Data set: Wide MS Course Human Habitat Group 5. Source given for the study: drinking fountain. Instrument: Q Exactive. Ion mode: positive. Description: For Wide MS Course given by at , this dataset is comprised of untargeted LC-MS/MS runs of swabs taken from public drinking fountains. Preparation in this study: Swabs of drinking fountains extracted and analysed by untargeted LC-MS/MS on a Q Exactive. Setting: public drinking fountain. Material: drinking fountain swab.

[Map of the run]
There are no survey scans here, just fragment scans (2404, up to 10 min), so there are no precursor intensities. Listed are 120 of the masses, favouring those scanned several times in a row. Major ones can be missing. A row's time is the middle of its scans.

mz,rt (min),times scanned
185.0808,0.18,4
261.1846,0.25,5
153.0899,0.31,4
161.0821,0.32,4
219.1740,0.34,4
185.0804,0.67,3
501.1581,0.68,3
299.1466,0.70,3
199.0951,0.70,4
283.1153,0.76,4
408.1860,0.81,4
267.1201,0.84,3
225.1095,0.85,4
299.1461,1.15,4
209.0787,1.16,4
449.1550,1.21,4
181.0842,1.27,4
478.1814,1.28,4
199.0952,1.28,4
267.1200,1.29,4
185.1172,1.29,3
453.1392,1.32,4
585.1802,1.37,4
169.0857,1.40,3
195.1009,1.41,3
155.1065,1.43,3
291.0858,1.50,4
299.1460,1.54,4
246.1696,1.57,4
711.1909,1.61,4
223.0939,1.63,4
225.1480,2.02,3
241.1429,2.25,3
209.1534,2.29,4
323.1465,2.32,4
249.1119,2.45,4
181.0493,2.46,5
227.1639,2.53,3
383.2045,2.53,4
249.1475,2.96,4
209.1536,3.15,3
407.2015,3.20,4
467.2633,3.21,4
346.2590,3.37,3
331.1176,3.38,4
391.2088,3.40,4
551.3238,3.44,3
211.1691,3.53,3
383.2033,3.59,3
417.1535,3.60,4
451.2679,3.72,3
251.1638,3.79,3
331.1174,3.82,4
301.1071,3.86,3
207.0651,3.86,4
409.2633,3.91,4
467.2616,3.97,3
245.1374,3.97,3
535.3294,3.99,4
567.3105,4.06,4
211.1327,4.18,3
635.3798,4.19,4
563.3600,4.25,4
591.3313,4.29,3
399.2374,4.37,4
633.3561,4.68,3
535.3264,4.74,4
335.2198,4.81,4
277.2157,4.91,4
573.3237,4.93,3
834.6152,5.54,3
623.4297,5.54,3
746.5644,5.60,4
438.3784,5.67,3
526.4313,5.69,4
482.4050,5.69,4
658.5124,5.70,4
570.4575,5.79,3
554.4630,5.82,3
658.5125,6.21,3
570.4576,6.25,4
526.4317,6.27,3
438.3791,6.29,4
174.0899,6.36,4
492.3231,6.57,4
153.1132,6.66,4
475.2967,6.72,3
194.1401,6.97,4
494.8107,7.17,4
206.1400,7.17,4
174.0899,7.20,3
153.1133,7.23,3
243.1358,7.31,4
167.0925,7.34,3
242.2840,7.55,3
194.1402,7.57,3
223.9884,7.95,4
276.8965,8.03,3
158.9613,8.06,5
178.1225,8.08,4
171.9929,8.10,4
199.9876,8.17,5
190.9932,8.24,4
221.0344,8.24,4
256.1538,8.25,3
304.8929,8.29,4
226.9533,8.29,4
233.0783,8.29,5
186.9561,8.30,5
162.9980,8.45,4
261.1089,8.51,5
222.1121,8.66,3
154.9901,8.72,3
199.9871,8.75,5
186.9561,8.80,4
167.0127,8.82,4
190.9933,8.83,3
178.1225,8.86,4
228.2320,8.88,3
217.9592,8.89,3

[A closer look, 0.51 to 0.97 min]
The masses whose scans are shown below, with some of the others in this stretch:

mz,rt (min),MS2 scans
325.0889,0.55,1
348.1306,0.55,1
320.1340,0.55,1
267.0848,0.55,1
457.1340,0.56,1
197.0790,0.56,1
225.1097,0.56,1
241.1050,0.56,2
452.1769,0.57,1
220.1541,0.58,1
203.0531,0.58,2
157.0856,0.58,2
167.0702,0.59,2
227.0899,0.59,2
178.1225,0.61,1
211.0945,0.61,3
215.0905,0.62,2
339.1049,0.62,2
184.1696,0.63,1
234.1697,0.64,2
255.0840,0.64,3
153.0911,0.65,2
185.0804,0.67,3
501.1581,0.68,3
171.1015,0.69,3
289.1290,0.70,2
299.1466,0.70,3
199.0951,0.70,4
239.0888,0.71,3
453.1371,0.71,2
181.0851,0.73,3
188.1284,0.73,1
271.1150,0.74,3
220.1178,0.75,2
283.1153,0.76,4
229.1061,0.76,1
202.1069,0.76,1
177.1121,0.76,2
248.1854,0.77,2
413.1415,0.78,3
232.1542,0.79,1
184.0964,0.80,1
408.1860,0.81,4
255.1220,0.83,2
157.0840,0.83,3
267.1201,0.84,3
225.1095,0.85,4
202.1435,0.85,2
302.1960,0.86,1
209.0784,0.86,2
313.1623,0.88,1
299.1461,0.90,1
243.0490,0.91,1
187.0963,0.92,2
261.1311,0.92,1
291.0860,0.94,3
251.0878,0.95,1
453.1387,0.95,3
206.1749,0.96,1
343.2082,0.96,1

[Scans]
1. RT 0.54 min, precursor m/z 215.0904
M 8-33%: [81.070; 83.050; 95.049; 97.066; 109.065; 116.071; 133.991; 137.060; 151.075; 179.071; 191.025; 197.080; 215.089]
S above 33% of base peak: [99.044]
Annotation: Ion formula probably C10H15O5+. This ion alone may not settle the call. (p = 0.86).
Peak assignments: 81.070: C6H9+ (loss of C4H6O5); 83.050: C5H7O+ (loss of C5H8O4); 95.049: C6H7O+ (loss of C4H8O4); 99.044: C5H7O2+ (loss of C5H8O3); 109.065: C7H9O+ (loss of C3H6O4); 137.060: C8H9O2+ (loss of C2H6O3); 151.075: C9H11O2+ (loss of CH2O2 + H2O); 179.071: C10H11O3+ (loss of 2 H2O); 197.080: C10H13O4+ (loss of H2O); 215.089: C10H15O5+ (precursor)

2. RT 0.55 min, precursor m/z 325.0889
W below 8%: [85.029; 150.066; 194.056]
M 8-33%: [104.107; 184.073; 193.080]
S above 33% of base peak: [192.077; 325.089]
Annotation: Ion formula probably C13H18NaO8+. (p = 0.85)

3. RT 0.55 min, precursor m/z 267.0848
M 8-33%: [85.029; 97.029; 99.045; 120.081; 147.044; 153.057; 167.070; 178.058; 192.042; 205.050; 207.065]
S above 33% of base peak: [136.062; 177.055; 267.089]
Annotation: Precursor loses C2H4O2 to 207.065. Small ions: 136.062 C5H6N5+, 120.081 C8H10N+, 99.045 C5H7O2+, 97.029 C5H5O2+, 85.029 C4H5O2+.

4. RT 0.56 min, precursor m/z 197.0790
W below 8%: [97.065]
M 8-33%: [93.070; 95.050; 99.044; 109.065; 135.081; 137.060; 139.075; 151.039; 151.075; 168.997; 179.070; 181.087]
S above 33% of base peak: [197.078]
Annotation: Likely formula C8H14O4 ([M+Na]+, ion C8H14NaO4+). This ion alone may not settle the call. (p = 0.77).
Peak assignments: 93.070: C7H9+; 95.050: C6H7O+; 97.065: C6H9O+ (loss of C2H5NaO3); 99.044: C5H7O2+ (loss of C3H7NaO2); 109.065: C7H9O+; 137.060: C8H9O2+; 139.075: C8H11O2+; 197.078: C8H14NaO4+ (precursor)

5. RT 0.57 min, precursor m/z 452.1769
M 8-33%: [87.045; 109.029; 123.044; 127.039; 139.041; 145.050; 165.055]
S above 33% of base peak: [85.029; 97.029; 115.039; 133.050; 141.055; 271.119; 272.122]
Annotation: [M+NH4]+ of C18H26O12; a weak lead is COc1cc(OC2OC(COC3OCC(O)(CO)C3O)C(O)C(O)C2O)ccc1O or something close to it. (p = 0.51).
Peak assignments: 85.029: C4H5O2+; 87.045: C4H7O2+; 97.029: C5H5O2+; 109.029: C6H5O2+; 115.039: C5H7O3+; 123.044: C7H7O2+; 127.039: C6H7O3+; 133.050: C5H9O4+; 141.055: C7H9O3+; 145.050: C6H9O4+; 165.055: C9H9O3+; 271.119: C13H19O6+ (loss of C5H11NO6)

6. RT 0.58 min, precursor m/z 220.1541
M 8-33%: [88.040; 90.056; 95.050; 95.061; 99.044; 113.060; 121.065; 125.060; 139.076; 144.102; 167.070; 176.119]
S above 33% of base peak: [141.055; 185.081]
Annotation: Composition C10H22NO4+; not identified further. This ion alone may not settle the call. Some main peaks are unassigned, so the spectrum may be mixed.

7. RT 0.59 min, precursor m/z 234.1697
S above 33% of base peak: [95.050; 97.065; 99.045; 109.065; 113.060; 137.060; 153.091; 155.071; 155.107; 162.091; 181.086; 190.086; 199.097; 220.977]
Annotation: Likely formula C11H20O4 ([M+NH4]+, ion C11H24NO4+). Some main peaks are unassigned, so the spectrum may be mixed.

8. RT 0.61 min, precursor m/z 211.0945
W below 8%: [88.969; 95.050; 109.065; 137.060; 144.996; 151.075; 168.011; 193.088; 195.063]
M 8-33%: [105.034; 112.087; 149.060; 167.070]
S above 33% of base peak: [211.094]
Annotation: Ion formula probably C9H16NaO4+. The call may need more than this one scan.

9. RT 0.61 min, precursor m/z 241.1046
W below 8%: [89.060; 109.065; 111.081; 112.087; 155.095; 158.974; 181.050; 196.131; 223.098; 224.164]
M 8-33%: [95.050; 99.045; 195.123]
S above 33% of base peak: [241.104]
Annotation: Small ions: 112.087 C5H10N3+, 111.081 C7H11O+, 99.045 C5H7O2+, 89.060 C4H9O2+.

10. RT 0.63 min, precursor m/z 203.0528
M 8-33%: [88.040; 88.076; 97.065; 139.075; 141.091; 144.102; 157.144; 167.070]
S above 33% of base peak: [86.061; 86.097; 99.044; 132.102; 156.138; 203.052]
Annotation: Unknown.

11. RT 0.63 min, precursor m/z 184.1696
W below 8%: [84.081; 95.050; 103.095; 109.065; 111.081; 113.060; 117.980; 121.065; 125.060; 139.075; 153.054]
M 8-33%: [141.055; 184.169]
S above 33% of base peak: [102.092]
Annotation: Likely formula C11H21NO ([M+H]+, ion C11H22NO+). (p = 0.75).
Peak assignments: 95.050: C6H7O+; 102.092: C5H12NO+ (loss of C6H10); 111.081: C7H11O+ (loss of C4H11N); 184.169: C11H22NO+ (precursor)

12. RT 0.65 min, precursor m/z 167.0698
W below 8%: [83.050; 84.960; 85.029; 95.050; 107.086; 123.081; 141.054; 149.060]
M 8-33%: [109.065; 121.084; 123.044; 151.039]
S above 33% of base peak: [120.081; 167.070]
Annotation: Small ions: 141.054 C7H9O3+, 123.044 C7H7O2+, 109.065 C7H9O+, 107.086 C8H11+, 95.050 C6H7O+, 85.029 C4H5O2+, 83.050 C5H7O+.

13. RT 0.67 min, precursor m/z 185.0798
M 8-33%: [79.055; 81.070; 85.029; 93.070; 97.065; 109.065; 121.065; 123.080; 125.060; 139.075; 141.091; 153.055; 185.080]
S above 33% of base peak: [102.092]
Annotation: Likely formula C9H12O4 ([M+H]+, ion C9H13O4+). (p = 0.79).
Peak assignments: 79.055: C6H7+ (loss of C3H6O4); 81.070: C6H9+ (loss of C3H4O4); 85.029: C4H5O2+ (loss of C5H8O2); 93.070: C7H9+ (loss of C2H4O4); 97.065: C6H9O+ (loss of C3H4O3); 109.065: C7H9O+ (loss of C2H4O3); 121.065: C8H9O+ (loss of CH2O2 + H2O); 125.060: C7H9O2+ (loss of C2H4O2); 139.075: C8H11O2+ (loss of CH2O2); 141.091: C8H13O2+ (loss of CO2); 153.055: C8H9O3+ (loss of CH4O); 185.080: C9H13O4+ (precursor)
Chance of each structure for C9H12O4 [M+H]+: Vanylglycol, COc1cc(C(O)CO)ccc1O 0.15; something else 0.85

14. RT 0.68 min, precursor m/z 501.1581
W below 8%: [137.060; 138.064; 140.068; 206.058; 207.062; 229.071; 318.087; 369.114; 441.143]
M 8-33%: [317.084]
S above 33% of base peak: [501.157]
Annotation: [M+Na]+ of C20H30O13; a weak lead is COc1cc(OC)c(OC2OC(COC3OCC(O)(CO)C3O)C(O)C(O)C2O)c(OC)c1 or something close to it. (p = 0.51). Class: Organooxygen compounds.
Peak assignments: 137.060: C8H9O2+; 206.058: C11H10O4+•; 207.062: C9H12NaO4+; 317.084: C11H18NaO9+ (loss of C9H12O4); 369.114: C15H22NaO9+ (loss of C5H8O4); 501.157: C20H30NaO13+ (precursor)

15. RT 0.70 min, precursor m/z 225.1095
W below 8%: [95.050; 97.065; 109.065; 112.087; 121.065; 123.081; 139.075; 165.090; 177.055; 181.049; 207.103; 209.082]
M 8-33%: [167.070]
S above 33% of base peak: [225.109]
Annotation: Likely formula C10H18O4 ([M+Na]+, ion C10H18NaO4+).

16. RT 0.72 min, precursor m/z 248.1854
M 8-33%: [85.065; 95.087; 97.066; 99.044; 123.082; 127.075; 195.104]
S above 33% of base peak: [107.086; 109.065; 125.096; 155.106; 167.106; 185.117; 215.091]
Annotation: Likely formula C12H22O4 ([M+NH4]+, ion C12H26NO4+). (p = 0.80).
Peak assignments: 85.065: C5H9O+ (loss of C7H17NO3); 99.044: C5H7O2+; 107.086: C8H11+; 109.065: C7H9O+; 127.075: C7H11O2+; 155.106: C9H15O2+; 167.106: C10H15O2+; 185.117: C10H17O3+

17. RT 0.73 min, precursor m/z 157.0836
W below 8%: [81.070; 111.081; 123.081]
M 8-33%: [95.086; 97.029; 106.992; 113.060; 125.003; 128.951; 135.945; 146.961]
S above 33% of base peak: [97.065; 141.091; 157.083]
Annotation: Ion formula probably C6H14NaO3+. The call may need more than this one scan.

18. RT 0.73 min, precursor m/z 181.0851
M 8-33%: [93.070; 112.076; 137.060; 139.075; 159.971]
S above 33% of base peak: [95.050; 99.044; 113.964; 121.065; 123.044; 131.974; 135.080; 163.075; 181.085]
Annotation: Composition C10H13O3+; not identified further. (p = 0.99).
Peak assignments: 93.070: C7H9+ (loss of C3H4O3); 95.050: C6H7O+ (loss of C4H6O2); 99.044: C5H7O2+ (loss of C5H6O); 121.065: C8H9O+ (loss of C2H4O2); 123.044: C7H7O2+ (loss of C3H6O); 137.060: C8H9O2+ (loss of C2H4O); 139.075: C8H11O2+ (loss of C2H2O); 163.075: C10H11O2+ (loss of H2O); 181.085: C10H13O3+ (precursor)

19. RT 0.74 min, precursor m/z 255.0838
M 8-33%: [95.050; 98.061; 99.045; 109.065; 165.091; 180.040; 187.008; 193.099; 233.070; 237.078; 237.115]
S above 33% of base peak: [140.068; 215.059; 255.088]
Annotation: Composition C10H16NaO6+; not identified further. This ion alone may not settle the call.

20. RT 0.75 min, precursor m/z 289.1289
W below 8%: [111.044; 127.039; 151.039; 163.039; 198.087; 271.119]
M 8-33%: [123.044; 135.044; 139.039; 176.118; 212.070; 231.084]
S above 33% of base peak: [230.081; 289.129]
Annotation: Likely formula C14H16N4O3 ([M+H]+, ion C14H17N4O3+). (p = 0.77).
Peak assignments: 111.044: C6H7O2+ (loss of C8H10N4O); 123.044: C7H7O2+ (loss of C7H10N4O); 127.039: C6H7O3+ (loss of C8H10N4); 135.044: C8H7O2+ (loss of C6H10N4O); 139.039: C7H7O3+ (loss of C7H10N4); 151.039: C8H7O3+ (loss of C6H10N4); 163.039: C9H7O3+ (loss of C5H10N4); 176.118: C10H14N3+ (loss of C4H3NO3); 198.087: C8H12N3O3+ (loss of C6H5N); 212.070: C13H10NO2+ (loss of CH7N3O); 230.081: C13H12NO3+ (loss of CH5N3); 271.119: C14H15N4O2+ (loss of H2O); 289.129: C14H17N4O3+ (precursor)

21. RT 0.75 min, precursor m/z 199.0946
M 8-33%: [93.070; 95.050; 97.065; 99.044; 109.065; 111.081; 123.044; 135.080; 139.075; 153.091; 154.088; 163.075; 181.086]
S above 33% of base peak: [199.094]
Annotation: Small ions: 123.044 C7H7O2+.

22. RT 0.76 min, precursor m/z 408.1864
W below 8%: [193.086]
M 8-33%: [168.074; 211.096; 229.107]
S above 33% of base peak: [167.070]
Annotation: [M+NH4]+ of C17H26O10; a weak lead is COc1cc(CC(O)CO)cc(OC)c1OC1OC(CO)C(O)C(O)C1O or something close to it. (p = 0.53).
Peak assignments: 167.070: C9H11O3+; 193.086: C11H13O3+; 211.096: C11H15O4+ (loss of C6H15NO6); 229.107: C11H17O5+ (loss of C6H13NO5)

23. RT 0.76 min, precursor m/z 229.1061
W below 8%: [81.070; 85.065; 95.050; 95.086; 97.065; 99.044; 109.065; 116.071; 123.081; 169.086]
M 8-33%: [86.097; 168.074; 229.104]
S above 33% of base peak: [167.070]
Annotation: Likely formula C11H16O5 ([M+H]+, ion C11H17O5+). (p = 0.84).
Peak assignments: 81.070: C6H9+ (loss of C5H8O5); 85.065: C5H9O+ (loss of C6H8O4); 95.050: C6H7O+ (loss of C5H10O4); 95.086: C7H11+ (loss of C4H6O5); 97.065: C6H9O+ (loss of C5H8O4); 99.044: C5H7O2+ (loss of C6H10O3); 109.065: C7H9O+ (loss of C4H8O4); 167.070: C9H11O3+ (loss of C2H6O2); 169.086: C9H13O3+ (loss of C2H4O2)

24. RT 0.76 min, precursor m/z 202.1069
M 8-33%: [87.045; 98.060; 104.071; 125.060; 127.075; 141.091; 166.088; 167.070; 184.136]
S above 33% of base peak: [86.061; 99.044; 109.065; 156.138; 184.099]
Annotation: [M+H]+ of C9H15NO4; best candidate, uncertain: 4-(4-oxopentanoylamino)butanoic acid, CC(=O)CCC(=O)NCCCC(=O)O. (p = 0.62).
Peak assignments: 86.061: C4H8NO+ (loss of C5H8O3); 87.045: C4H7O2+ (loss of C5H9NO2); 98.060: C5H8NO+ (loss of C4H8O3); 99.044: C5H7O2+ (loss of C4H9NO2); 104.071: C4H10NO2+ (loss of C5H6O2); 109.065: C7H9O+ (loss of C2H7NO3); 125.060: C7H9O2+ (loss of C2H7NO2); 127.075: C7H11O2+ (loss of C2H5NO2); 141.091: C8H13O2+ (loss of CH3NO2); 167.070: C9H11O3+ (loss of H2O + NH3)
Chance of each structure for C9H15NO4 [M+H]+: 4-(4-oxopentanoylamino)butanoic acid, CC(=O)CCC(=O)NCCCC(=O)O 0.62; something else 0.38

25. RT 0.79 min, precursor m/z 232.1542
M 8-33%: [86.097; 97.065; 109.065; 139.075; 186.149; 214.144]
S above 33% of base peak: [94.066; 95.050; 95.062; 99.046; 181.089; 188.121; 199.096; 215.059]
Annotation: Ion formula probably C11H22NO4+. Some main peaks are unassigned, so the spectrum may be mixed.

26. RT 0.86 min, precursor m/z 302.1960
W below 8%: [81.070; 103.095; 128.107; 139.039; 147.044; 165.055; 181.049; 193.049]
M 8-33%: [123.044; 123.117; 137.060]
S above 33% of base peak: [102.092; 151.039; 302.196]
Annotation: Likely CC1(C)CC(OC(=O)CCC(=O)O)CC(C)(C)N1CCO (C15H27NO5, [M+H]+). (p = 0.71).
Peak assignments: 81.070: C6H9+; 102.092: C5H12NO+; 123.044: C7H7O2+; 123.117: C9H15+ (loss of C6H13NO5); 128.107: C7H14NO+ (loss of C8H14O4); 137.060: C8H9O2+; 139.039: C7H7O3+; 147.044: C9H7O2+; 151.039: C8H7O3+; 165.055: C9H9O3+; 302.196: C15H28NO5+ (precursor)
Chance of each structure for C15H27NO5 [M+H]+: CC1(C)CC(OC(=O)CCC(=O)O)CC(C)(C)N1CCO 0.71; something else 0.29

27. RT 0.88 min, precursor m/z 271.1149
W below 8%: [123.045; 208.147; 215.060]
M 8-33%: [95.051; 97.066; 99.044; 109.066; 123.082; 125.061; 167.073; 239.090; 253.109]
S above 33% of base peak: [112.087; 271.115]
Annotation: Reads as inorganic or metal-containing ion. A better scan would help confirm this. (p = 0.78)

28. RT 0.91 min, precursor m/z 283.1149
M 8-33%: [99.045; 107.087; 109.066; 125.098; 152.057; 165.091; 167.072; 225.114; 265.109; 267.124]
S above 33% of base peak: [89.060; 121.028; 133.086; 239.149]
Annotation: Small ions: 89.060 C4H9O2+.

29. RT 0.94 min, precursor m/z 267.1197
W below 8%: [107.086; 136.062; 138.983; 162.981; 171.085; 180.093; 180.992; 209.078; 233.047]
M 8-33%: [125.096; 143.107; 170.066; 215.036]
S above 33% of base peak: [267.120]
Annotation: Ion formula probably C12H20NaO5+. A better scan would help confirm this.

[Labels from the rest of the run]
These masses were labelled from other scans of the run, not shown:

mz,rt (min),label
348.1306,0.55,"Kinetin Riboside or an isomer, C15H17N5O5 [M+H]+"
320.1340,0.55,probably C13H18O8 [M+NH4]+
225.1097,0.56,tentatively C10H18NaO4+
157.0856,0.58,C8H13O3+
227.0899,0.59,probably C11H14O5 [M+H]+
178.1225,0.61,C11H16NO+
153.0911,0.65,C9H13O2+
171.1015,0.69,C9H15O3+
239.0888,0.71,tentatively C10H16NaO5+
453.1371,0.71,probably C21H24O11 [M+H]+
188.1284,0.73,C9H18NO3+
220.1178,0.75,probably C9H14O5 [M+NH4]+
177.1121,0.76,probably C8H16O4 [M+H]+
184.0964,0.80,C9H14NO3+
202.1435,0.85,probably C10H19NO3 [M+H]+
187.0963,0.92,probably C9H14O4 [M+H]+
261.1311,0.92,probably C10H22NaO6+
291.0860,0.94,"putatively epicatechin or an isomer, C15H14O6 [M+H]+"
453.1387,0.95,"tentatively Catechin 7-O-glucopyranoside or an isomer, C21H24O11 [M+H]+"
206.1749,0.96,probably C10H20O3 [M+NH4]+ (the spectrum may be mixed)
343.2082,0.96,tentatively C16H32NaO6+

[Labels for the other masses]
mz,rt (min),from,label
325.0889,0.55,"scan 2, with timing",probably [M+Na]+ of the molecule that gives 320.1340 (C13H18O8)
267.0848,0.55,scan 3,unlabelled
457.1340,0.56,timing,probably [M+Na]+ of the molecule that gives 452.1769 (C18H26O12)
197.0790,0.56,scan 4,probably C8H14O4 [M+Na]+
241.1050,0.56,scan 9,unlabelled
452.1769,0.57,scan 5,"tentatively COc1cc(OC2OC(COC3OCC(O)(CO)C3O)C(O)C(O)C2O)ccc1O or an isomer, C18H26O12 [M+NH4]+"
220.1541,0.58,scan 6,probably C10H22NO4+ (the spectrum may be mixed)
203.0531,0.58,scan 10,unlabelled
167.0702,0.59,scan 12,unlabelled
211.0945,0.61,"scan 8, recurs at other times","tentatively C9H16NaO4+ (perhaps background, or a peak's tail)"
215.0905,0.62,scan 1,tentatively C10H15O5+
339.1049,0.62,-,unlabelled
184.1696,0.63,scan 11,probably C11H21NO [M+H]+
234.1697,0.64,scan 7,probably C11H20O4 [M+NH4]+ (the spectrum may be mixed)
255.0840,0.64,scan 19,probably C10H16NaO6+
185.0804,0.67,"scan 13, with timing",probably [M+H-H2O]+ of the molecule that gives 220.1178 (C9H14O5)
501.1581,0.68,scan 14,"tentatively COc1cc(OC)c(OC2OC(COC3OCC(O)(CO)C3O)C(O)C(O)C2O)c(OC)c1 or an isomer, C20H30O13 [M+Na]+"
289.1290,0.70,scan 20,probably C14H16N4O3 [M+H]+
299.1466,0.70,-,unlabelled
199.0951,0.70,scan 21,unlabelled
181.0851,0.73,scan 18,C10H13O3+
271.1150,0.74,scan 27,probably an inorganic or metal-containing ion
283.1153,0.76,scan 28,unlabelled
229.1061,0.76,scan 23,probably C11H16O5 [M+H]+
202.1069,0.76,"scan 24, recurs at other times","tentatively 4-(4-oxopentanoylamino)butanoic acid, C9H15NO4 [M+H]+ (perhaps background, or a peak's tail)"
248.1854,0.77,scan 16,probably C12H22O4 [M+NH4]+
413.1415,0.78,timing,probably [M+Na]+ of the molecule that gives 408.1860 (tentatively COc1cc(CC(O)CO)cc(OC)c1OC1OC(CO)C(O)C(O)C1O or an isomer)
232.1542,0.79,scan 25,tentatively C11H22NO4+ (the spectrum may be mixed)
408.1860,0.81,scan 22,"tentatively COc1cc(CC(O)CO)cc(OC)c1OC1OC(CO)C(O)C(O)C1O or an isomer, C17H26O10 [M+NH4]+"
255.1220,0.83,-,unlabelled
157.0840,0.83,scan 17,tentatively C6H14NaO3+
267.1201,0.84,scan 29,tentatively C12H20NaO5+
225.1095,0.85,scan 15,probably C10H18O4 [M+Na]+
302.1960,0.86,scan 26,"likely CC1(C)CC(OC(=O)CCC(=O)O)CC(C)(C)N1CCO, C15H27NO5 [M+H]+, usually a lab contaminant"
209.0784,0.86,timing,probably [M+Na]+ of the molecule that gives 187.0963 (C9H14O4)
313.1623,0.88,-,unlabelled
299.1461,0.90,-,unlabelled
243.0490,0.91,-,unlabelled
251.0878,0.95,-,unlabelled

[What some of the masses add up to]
- At 0.55 min, 2 masses probably come from one molecule, C13H18O8: 320.1340 [M+NH4]+ and 325.0889 [M+Na]+.
- At 0.57 min, 2 masses probably come from one molecule, tentatively COc1cc(OC2OC(COC3OCC(O)(CO)C3O)C(O)C(O)C2O)ccc1O or an isomer (C18H26O12): 452.1769 [M+NH4]+ and 457.1340 [M+Na]+.
- At 0.75 min, 2 masses probably come from one molecule, C9H14O5: 220.1178 [M+NH4]+ and 185.0804 [M+H-H2O]+.
- At 0.81 min, 2 masses probably come from one molecule, tentatively COc1cc(CC(O)CO)cc(OC)c1OC1OC(CO)C(O)C(O)C1O or an isomer (C17H26O10): 408.1860 [M+NH4]+ and 413.1415 [M+Na]+.
- At 0.92 min, 2 masses probably come from one molecule, C9H14O4: 187.0963 [M+H]+ and 209.0784 [M+Na]+.